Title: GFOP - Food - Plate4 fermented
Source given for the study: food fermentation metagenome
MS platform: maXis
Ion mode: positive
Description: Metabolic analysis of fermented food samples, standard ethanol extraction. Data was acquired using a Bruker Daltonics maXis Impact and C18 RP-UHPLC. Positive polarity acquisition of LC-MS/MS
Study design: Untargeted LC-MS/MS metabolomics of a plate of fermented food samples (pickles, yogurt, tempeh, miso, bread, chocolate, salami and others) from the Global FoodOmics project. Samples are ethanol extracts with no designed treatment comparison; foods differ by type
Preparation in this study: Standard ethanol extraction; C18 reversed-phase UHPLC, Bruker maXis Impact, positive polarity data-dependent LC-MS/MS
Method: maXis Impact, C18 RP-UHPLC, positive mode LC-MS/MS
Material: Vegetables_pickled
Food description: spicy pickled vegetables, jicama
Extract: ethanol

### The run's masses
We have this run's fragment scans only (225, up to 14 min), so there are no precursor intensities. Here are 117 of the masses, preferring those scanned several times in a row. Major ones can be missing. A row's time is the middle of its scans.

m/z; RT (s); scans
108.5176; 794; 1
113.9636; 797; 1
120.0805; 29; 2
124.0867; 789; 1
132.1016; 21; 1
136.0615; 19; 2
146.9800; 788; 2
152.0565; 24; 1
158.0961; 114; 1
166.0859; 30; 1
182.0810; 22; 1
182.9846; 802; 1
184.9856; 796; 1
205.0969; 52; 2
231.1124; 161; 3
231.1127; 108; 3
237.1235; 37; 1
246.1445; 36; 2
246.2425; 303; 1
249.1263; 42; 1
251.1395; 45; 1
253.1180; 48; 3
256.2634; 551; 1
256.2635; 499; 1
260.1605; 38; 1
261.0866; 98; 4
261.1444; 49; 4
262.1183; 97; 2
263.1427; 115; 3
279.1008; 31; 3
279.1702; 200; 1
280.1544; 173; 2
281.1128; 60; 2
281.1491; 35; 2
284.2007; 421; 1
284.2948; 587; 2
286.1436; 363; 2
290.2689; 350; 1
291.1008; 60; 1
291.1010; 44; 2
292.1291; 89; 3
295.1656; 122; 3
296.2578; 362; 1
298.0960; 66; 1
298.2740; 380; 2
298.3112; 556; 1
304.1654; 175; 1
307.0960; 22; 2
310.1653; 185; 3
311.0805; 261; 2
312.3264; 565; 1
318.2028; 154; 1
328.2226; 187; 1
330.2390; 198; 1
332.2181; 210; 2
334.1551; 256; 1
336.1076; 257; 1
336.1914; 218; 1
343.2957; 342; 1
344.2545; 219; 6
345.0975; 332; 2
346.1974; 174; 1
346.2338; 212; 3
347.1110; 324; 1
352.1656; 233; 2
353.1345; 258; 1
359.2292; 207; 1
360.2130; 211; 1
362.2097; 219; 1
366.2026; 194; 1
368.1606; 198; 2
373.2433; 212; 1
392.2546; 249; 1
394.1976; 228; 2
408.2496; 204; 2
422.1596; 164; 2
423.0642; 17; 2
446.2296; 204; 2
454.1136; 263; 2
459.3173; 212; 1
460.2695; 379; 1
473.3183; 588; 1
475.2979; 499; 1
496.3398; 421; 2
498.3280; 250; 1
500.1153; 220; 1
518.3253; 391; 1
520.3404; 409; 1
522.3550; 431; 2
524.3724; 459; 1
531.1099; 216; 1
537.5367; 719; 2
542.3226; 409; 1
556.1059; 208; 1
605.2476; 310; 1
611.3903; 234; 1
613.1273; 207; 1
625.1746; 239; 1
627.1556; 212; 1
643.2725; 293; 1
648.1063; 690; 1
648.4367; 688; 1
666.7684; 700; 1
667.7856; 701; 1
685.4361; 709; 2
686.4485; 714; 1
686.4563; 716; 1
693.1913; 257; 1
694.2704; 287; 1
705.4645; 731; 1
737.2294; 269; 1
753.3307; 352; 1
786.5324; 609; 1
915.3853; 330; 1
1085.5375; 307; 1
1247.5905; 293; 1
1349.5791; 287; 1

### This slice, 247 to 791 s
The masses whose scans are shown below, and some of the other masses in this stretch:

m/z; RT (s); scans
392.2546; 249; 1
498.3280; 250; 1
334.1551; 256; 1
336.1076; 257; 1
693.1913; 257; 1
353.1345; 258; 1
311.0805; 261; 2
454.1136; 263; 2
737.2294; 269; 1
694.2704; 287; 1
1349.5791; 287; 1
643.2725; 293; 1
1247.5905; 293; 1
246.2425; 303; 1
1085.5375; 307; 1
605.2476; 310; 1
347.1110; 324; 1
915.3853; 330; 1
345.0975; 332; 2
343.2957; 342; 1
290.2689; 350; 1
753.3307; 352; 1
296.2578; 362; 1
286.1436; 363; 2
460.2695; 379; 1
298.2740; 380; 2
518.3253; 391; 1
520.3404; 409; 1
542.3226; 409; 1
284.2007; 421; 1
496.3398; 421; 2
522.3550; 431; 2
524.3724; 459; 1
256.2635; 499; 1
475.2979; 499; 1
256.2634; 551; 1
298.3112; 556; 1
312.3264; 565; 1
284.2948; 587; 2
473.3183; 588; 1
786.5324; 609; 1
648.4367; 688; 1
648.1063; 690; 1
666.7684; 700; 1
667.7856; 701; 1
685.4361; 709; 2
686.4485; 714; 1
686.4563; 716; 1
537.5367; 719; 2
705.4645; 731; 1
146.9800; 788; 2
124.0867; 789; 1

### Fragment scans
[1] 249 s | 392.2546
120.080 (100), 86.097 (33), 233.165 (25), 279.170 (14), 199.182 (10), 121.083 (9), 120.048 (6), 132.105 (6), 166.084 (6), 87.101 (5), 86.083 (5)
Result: Tentatively Phe-Leu-Ile, CCC(C)C(NC(=O)C(CC(C)C)NC(=O)C(N)Cc1ccccc1)C(=O)O or a related isomer (C21H33N3O4, [M+H]+). Likely class: Polypeptides.
Peaks:
m/z 279.170 C15H23N2O3+ loss of C6H11NO
m/z 233.165 C14H21N2O+ loss of C7H13NO3
m/z 120.080 C8H10N+
m/z 86.097 C5H12N+

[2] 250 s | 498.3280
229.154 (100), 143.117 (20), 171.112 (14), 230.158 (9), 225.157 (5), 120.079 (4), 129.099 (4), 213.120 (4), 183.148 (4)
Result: The ion is C24H44N5O6+.
Peaks:
m/z 229.154 C11H21N2O3+
m/z 171.112 C8H15N2O2+
m/z 143.117 C7H15N2O+

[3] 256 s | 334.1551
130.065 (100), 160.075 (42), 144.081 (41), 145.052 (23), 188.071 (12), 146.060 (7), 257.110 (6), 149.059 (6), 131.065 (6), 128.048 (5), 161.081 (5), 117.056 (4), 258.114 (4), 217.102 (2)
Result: Tentatively O=C(O)C(Cc1c[nH]c2ccccc12)NCc1c[nH]c2ccccc12 (C20H19N3O2, [M+H]+). Likely class: Indoles and derivatives.
Peaks:
m/z 188.071 C11H10NO2+ loss of C9H10N2
m/z 160.075 C10H10NO+ loss of C10H10N2O
m/z 149.059 C9H9O2+ loss of C11H11N3
m/z 146.060 C9H8NO+ loss of C11H12N2O
m/z 145.052 C9H7NO+•
m/z 144.081 C10H10N+ loss of C10H10N2O2
m/z 130.065 C9H8N+
Structure candidates for C20H19N3O2 [M+H]+, most likely first:
O=C(O)C(Cc1c[nH]c2ccccc12)NCc1c[nH]c2ccccc12: 0.63
not listed: 0.37

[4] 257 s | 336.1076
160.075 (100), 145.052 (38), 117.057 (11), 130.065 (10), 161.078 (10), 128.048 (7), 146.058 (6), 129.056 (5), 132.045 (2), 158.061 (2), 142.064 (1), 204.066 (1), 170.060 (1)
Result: Tentatively COn1cc(CC2(O)C(=O)OC3C(O)COC32O)c2ccccc21 or a related isomer (C16H17NO7, [M+H]+).
Peaks:
m/z 160.075 C10H10NO+ loss of C6H8O6
m/z 145.052 C9H7NO+•
m/z 130.065 C9H8N+
m/z 117.057 C8H7N+•

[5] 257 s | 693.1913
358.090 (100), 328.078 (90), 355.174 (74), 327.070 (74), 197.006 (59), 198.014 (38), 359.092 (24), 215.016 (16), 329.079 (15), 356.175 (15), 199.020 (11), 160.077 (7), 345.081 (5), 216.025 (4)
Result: Comes out with scan 4, and together they fit one molecule, C16H17NO7, as [M+H]+ there and [2M+Na]+ here. That would make the ion C32H34N2NaO14+.
Peaks:
m/z 345.081 C14H17O10+
m/z 328.078 C15H15NNaO6+
m/z 327.070 C14H15O9+
m/z 215.016 C6H8NaO7+
m/z 197.006 C6H6NaO6+

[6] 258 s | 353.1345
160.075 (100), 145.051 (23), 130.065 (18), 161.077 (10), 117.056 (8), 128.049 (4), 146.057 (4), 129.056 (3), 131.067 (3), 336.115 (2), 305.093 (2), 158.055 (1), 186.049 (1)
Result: Elutes with scan 4, and the two masses fit one molecule, C16H17NO7, as [M+H]+ there and [M+NH4]+ here. So this ion is probably C16H21N2O7+.
Peaks:
m/z 160.075 C10H10NO+ loss of C6H11NO6
m/z 145.051 C9H7NO+•
m/z 130.065 C9H8N+
m/z 128.049 C9H6N+

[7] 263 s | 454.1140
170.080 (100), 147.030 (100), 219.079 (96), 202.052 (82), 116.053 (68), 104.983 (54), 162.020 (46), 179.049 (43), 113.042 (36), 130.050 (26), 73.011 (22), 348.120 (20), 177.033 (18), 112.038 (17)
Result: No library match. Formula: undetermined. Low-mass fragments fit 130.050 C5H8NO3+, 112.038 C5H6NO2+.

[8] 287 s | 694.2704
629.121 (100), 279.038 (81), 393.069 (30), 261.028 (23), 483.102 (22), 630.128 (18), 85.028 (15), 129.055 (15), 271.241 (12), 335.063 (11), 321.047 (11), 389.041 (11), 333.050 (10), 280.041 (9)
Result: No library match. Formula: undetermined. Low-mass fragments fit 129.055 C6H9O3+, 85.028 C4H5O2+.

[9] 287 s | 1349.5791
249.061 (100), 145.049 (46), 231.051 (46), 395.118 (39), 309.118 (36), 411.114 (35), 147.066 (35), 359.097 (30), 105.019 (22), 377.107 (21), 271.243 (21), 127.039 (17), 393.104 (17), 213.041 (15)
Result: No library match. Formula: undetermined. Low-mass fragments fit 147.066 C7H7N4+, 127.039 C6H7O3+, 105.019 C3H5O4+.

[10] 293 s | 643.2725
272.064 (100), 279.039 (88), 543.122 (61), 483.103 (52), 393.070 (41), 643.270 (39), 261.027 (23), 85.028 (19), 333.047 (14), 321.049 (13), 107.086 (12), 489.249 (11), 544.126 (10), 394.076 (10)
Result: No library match. Formula: undetermined. Low-mass fragments fit 107.086 C8H11+, 85.028 C4H5O2+.

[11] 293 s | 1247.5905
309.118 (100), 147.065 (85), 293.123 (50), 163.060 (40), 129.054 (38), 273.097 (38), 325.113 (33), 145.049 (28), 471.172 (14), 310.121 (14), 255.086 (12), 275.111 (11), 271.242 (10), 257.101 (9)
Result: Tentatively C=CC(C)(CCC=C(C)CCC=C(C)CCC=C(C)COC1OC(COC2OC(C)C(O)C(O)C2O)C(OC2OC(C)C(OC3OC(CO)C(O)C(O)C3O)C(O)C2O)C(O)C1O)OC1OC(CO)C(O)C(O)C1OC1OC(CO)C(O)C(O)C1O or a related isomer (C56H94O30, [M+H]+). Likely class: Prenol lipids.
Peaks:
m/z 325.113 C12H21O10+
m/z 309.118 C12H21O9+
m/z 293.123 C12H21O8+
m/z 275.111 C12H19O7+
m/z 273.097 C12H17O7+
m/z 271.242 C20H31+
m/z 257.101 C12H17O6+
m/z 255.086 C12H15O6+
m/z 163.060 C6H11O5+
m/z 147.065 C6H11O4+
m/z 145.049 C6H9O4+
m/z 129.054 C6H9O3+

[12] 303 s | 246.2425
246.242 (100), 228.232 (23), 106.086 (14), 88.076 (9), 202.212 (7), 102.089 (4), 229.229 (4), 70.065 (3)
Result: The ion is C14H32NO2+.
Peaks:
m/z 246.242 C14H32NO2+ precursor
m/z 228.232 C14H30NO+ loss of H2O

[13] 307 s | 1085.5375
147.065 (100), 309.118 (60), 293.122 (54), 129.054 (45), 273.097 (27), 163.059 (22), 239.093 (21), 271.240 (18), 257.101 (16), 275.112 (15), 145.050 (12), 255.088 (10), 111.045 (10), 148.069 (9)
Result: [M+H]+ of Capsianoside ii (C50H84O25); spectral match. C=CC(C)(CCC=C(C)CCC=C(C)CCC=C(C)COC1OC(C)C(O)C(OC2OC(COC3OC(C)C(O)C(O)C3O)C(O)C(O)C2O)C1O)OC1OC(CO)C(O)C(O)C1OC1OC(CO)C(O)C(O)C1O Stereochemistry is not determined. Compound class: Lipids and lipid-like molecules / Prenol lipids.
Peaks:
m/z 309.118 C12H21O9+
m/z 293.122 C12H21O8+
m/z 275.112 C12H19O7+
m/z 273.097 C12H17O7+
m/z 257.101 C12H17O6+
m/z 163.059 C6H11O5+
m/z 147.065 C6H11O4+
m/z 145.050 C6H9O4+
m/z 129.054 C6H9O3+
m/z 111.045 C6H7O2+

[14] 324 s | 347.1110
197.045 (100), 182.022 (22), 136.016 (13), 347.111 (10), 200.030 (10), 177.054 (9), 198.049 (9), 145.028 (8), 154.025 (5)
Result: Ion C18H19O7+, likely [M+H]+ of C18H18O7; structure open. Likely class: Flavonoids.
Peaks:
m/z 347.111 C18H19O7+ precursor
m/z 197.045 C9H9O5+ loss of C9H10O2
m/z 177.054 C10H9O3+ loss of C8H10O4
m/z 145.028 C9H5O2+
m/z 136.016 C7H4O3+•
Structure candidates for C18H18O7 [M+H]+, most likely first:
COc1cc(C2CC(=O)c3c(cc(OC)c(OC)c3O)O2)ccc1O (in silico): 0.13
3',5-Dihydroxy-4',6,7-trimethoxyflavanone, COc1ccc(C2CC(=O)c3c(cc(OC)c(OC)c3O)O2)cc1O: 0.07
Agestricin D, COc1cc(C2CC(=O)c3c(cc(OC)c(O)c3OC)O2)ccc1O: 0.05
not listed: 0.75

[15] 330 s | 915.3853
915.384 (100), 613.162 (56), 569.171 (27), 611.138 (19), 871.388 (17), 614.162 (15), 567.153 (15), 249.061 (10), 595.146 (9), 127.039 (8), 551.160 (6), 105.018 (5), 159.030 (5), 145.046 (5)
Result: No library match. Formula: undetermined. Low-mass fragments fit 127.039 C6H7O3+, 105.018 C3H5O4+.

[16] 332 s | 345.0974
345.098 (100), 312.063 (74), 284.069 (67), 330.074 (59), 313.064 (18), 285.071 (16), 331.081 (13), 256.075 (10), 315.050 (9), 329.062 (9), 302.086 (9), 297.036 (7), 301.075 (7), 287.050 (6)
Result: Best ion formula, uncertain: C18H17O7+. This spectrum alone may not be enough to confirm it.
Peaks:
m/z 345.098 C18H17O7+ precursor
m/z 331.081 C17H15O7+ loss of CH2
m/z 330.074 C17H14O7+•
m/z 315.050 C16H11O7+ loss of C2H6
m/z 312.063 C17H12O6+•

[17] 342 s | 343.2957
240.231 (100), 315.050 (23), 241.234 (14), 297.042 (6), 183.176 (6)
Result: The ion is C19H39N2O3+. Likely class: Carboxylic acids and derivatives.
Peaks:
m/z 240.231 C15H30NO+ loss of C4H9NO2

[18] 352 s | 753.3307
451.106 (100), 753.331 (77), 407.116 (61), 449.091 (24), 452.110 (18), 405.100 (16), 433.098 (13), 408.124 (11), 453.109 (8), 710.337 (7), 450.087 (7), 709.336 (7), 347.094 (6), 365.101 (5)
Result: Ion C35H54NaO16+, likely [M+Na]+ of C35H54O16; structure open.
Peaks:
m/z 753.331 C35H54NaO16+ precursor
m/z 433.098 C17H21O13+
m/z 405.100 C14H22NaO12+
m/z 365.101 C21H17O6+
m/z 347.094 C12H20NaO10+

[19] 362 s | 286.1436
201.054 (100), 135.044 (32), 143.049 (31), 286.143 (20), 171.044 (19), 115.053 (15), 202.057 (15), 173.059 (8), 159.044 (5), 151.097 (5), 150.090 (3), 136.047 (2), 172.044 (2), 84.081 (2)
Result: Piperine, C17H19NO3, [M+H]+, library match (level 2). SMILES O=C(C=CC=Cc1ccc2c(c1)OCO2)N1CCCCC1. Compound class: Alkaloids and derivatives.
Peaks:
m/z 286.143 C17H20NO3+ precursor
m/z 201.054 C12H9O3+ loss of C5H11N
m/z 173.059 C11H9O2+ loss of C6H11NO
m/z 171.044 C11H7O2+ loss of C6H13NO
m/z 159.044 C10H7O2+ loss of C7H13NO
m/z 150.090 C9H12NO+ loss of C8H8O2
m/z 143.049 C10H7O+ loss of C7H13NO2
m/z 135.044 C8H7O2+ loss of C9H13NO
m/z 115.053 C9H7+ loss of C8H13NO3

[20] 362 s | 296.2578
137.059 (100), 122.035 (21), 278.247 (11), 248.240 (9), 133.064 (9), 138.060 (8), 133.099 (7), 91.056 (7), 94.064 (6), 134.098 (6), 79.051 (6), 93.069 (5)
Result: The ion is C18H34NO2+. Likely class: Phenols.
Peaks:
m/z 278.247 C18H32NO+ loss of H2O
m/z 137.059 C8H9O2+
m/z 133.064 C9H9O+
m/z 94.064 C6H8N+
m/z 93.069 C7H9+
Structure candidates for C18H30O2 [M+NH4]+, most likely first:
2-methoxy-4-undecylphenol, CCCCCCCCCCCc1ccc(O)c(OC)c1: 0.13
not listed: 0.87

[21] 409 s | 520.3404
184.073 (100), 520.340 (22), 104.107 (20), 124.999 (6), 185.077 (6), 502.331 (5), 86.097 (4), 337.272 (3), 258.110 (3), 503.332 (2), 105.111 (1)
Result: LPC 18:2, C26H50NO7P, [M+H]+; lysophosphatidylcholine by its class-specific fragments.
Peaks:
m/z 520.340 C26H51NO7P+ precursor
m/z 184.073 C5H15NO4P+
m/z 124.999 C2H6O4P+
m/z 104.107 C5H14NO+
m/z 86.097 C5H12N+

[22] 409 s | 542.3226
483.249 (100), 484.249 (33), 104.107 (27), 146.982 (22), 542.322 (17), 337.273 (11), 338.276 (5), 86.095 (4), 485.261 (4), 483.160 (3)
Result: Appears at about the same time as scan 21, and together they fit one molecule, C26H50NO7P, as [M+H]+ there and [M+Na]+ here. So this ion is probably C26H50NNaO7P+.
Peaks:
m/z 542.322 C26H50NNaO7P+ precursor
m/z 485.261 C23H43NaO7P+ loss of C3H7N
m/z 483.249 C23H41NaO7P+ loss of C3H9N
m/z 337.273 C21H37O3+
m/z 146.982 C2H5NaO4P+
m/z 104.107 C5H14NO+

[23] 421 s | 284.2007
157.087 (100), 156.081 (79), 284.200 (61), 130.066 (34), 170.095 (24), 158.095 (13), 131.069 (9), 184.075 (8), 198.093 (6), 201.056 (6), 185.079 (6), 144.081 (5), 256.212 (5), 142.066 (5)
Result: Best ion formula, uncertain: C19H26NO+. This spectrum alone may not be enough to confirm it.
Peaks:
m/z 284.200 C19H26NO+ precursor
m/z 184.075 C12H10NO+ loss of C7H16
m/z 170.095 C12H12N+ loss of C7H14O
m/z 158.095 C11H12N+ loss of C8H14O
m/z 157.087 C11H11N+•
m/z 156.081 C11H10N+ loss of C8H16O
m/z 144.081 C10H10N+ loss of C9H16O

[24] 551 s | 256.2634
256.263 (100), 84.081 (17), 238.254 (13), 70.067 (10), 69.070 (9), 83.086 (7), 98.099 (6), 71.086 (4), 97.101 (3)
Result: Ion C16H34NO+, likely [M+H]+ of C16H33NO; structure open.
Peaks:
m/z 256.263 C16H34NO+ precursor
m/z 97.101 C7H13+ loss of C9H21NO
m/z 84.081 C5H10N+ loss of C11H24O
m/z 83.086 C6H11+ loss of C10H23NO
m/z 71.086 C5H11+ loss of C11H23NO
m/z 69.070 C5H9+ loss of C11H25NO

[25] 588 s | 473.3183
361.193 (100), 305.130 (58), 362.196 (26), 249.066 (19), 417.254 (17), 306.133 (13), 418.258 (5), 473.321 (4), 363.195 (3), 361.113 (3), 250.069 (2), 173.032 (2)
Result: Ion C29H46O3P+, likely [M+H]+ of C29H45O3P; structure open. Likely class: Benzene and substituted derivatives.
Peaks:
m/z 473.321 C29H46O3P+ precursor
m/z 417.254 C25H38O3P+ loss of C4H8
m/z 361.193 C21H30O3P+ loss of C8H16
m/z 305.130 C17H22O3P+ loss of C12H24
m/z 249.066 C13H14O3P+
Structure candidates for C29H45O3P [M+H]+, most likely first:
CC(C)(C)c1ccc(OP(C)(=O)Oc2ccc(C(C)(C)C)cc2C(C)(C)C)c(C(C)(C)C)c1: 0.25
bis(2,4-ditert-butylphenyl) methyl phosphite, COP(Oc1ccc(C(C)(C)C)cc1C(C)(C)C)Oc1ccc(C(C)(C)C)cc1C(C)(C)C: 0.14
Cc1cc(C(C)(C)C)c(OP(O)Oc2ccc(C(C)(C)C)cc2C(C)(C)C)c(C(C)(C)C)c1: 0.11
not listed: 0.50

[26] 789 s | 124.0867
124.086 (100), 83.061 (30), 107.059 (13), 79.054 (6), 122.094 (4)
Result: The ion is C6H10N3+.
Peaks:
m/z 124.086 C6H10N3+ precursor
m/z 107.059 C6H7N2+ loss of NH3
m/z 83.061 C4H7N2+ loss of C2H3N

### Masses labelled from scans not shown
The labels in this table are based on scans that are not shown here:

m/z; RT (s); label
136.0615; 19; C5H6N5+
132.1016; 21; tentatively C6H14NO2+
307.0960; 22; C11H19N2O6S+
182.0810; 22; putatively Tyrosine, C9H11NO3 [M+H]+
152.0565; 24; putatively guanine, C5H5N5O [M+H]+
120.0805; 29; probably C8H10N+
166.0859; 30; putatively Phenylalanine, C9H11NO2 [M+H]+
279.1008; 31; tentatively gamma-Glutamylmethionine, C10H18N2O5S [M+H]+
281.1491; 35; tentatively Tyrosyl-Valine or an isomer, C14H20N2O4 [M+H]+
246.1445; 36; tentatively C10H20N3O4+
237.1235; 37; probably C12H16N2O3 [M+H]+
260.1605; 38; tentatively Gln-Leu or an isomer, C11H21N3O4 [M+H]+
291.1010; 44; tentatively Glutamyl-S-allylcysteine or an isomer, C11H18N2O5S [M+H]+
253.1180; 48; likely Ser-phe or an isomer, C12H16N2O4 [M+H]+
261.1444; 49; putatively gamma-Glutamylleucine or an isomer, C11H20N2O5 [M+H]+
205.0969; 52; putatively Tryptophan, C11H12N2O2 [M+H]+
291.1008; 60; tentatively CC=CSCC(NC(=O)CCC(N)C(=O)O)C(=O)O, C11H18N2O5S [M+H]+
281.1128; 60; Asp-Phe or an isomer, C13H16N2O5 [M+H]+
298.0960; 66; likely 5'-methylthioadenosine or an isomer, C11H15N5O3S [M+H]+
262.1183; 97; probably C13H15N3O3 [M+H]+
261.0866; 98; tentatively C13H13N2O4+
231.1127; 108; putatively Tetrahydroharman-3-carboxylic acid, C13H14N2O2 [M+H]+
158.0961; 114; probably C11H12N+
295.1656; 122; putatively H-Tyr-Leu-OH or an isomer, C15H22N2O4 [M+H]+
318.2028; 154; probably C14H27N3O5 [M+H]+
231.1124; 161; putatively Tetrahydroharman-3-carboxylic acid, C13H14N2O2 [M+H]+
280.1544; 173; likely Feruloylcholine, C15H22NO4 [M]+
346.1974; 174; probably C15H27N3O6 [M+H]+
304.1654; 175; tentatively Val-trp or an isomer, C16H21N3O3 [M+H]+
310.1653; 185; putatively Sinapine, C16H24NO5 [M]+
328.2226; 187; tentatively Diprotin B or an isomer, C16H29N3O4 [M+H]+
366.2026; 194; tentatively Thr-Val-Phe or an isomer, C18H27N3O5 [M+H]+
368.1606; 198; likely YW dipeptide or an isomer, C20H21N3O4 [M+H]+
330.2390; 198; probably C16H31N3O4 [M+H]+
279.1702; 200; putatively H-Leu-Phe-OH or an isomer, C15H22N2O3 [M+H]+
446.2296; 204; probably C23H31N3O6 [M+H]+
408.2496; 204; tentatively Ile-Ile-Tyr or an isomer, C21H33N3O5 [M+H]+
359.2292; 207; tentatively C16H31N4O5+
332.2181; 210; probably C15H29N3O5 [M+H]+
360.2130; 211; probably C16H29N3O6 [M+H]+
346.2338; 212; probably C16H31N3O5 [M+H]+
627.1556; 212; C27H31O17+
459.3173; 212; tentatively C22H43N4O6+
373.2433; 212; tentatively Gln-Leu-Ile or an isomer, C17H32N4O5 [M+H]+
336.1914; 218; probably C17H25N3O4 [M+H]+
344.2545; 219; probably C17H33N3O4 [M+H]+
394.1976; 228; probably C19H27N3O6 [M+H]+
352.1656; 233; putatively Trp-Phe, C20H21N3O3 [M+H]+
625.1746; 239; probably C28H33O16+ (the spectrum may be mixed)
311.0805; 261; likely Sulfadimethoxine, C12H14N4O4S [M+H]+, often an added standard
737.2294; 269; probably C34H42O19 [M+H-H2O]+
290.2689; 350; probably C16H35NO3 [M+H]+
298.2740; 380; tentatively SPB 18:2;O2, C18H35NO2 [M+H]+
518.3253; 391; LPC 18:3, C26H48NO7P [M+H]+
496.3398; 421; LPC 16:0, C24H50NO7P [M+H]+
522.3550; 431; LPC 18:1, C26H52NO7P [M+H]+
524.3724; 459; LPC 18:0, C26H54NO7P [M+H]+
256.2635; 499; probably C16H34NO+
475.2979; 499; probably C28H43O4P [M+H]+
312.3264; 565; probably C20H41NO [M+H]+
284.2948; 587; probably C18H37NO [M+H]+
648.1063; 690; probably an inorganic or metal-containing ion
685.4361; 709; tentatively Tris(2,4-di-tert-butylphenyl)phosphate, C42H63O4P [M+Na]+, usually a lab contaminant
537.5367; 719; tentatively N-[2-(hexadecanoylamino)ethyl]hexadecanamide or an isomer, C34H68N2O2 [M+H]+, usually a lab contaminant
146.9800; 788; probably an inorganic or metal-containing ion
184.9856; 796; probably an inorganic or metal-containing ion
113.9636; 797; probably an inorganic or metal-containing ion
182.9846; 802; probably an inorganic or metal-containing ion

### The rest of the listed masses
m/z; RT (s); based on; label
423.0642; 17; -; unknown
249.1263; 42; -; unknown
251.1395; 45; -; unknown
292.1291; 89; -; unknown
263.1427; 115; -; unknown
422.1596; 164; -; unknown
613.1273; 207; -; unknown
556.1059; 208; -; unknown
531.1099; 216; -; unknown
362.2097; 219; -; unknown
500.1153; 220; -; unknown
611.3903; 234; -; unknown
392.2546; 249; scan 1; tentatively Phe-Leu-Ile or an isomer, C21H33N3O4 [M+H]+
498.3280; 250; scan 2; C24H44N5O6+
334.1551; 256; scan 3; tentatively O=C(O)C(Cc1c[nH]c2ccccc12)NCc1c[nH]c2ccccc12, C20H19N3O2 [M+H]+
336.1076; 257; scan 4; tentatively COn1cc(CC2(O)C(=O)OC3C(O)COC32O)c2ccccc21 or an isomer, C16H17NO7 [M+H]+
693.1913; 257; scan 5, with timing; probably [2M+Na]+ of the molecule that gives 336.1076 (tentatively COn1cc(CC2(O)C(=O)OC3C(O)COC32O)c2ccccc21 or an isomer)
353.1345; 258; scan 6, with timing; probably [M+NH4]+ of the molecule that gives 336.1076 (tentatively COn1cc(CC2(O)C(=O)OC3C(O)COC32O)c2ccccc21 or an isomer)
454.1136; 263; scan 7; unknown
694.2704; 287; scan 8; unknown
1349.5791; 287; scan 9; unknown
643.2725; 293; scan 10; unknown
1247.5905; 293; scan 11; tentatively C=CC(C)(CCC=C(C)CCC=C(C)CCC=C(C)COC1OC(COC2OC(C)C(O)C(O)C2O)C(OC2OC(C)C(OC3OC(CO)C(O)C(O)C3O)C(O)C2O)C(O)C1O)OC1OC(CO)C(O)C(O)C1OC1OC(CO)C(O)C(O)C1O or an isomer, C56H94O30 [M+H]+
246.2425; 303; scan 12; C14H32NO2+
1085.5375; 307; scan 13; putatively Capsianoside ii or an isomer, C50H84O25 [M+H]+
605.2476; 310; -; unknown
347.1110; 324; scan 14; probably C18H18O7 [M+H]+
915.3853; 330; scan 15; unknown
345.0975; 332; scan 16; tentatively C18H17O7+
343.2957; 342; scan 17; C19H39N2O3+
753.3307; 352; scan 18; probably C35H54O16 [M+Na]+
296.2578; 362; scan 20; C18H34NO2+
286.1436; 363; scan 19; putatively Piperine, C17H19NO3 [M+H]+
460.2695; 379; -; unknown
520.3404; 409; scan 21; LPC 18:2, C26H50NO7P [M+H]+
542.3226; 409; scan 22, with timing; probably [M+Na]+ of the molecule that gives 520.3404 (LPC 18:2)
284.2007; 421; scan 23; tentatively C19H26NO+
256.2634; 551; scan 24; probably C16H33NO [M+H]+
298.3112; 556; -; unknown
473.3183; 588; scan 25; probably C29H45O3P [M+H]+
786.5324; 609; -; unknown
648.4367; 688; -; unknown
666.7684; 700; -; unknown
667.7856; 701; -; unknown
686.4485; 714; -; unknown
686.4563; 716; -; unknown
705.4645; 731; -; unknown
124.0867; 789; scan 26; C6H10N3+
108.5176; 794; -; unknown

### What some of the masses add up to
- At 257 s, 3 masses probably come from one molecule, tentatively COn1cc(CC2(O)C(=O)OC3C(O)COC32O)c2ccccc21 or an isomer (C16H17NO7): 336.1076 [M+H]+, 353.1345 [M+NH4]+ and 693.1913 [2M+Na]+.
- At 409 s, 2 masses probably come from one molecule, LPC 18:2 (C26H50NO7P): 520.3404 [M+H]+ and 542.3226 [M+Na]+.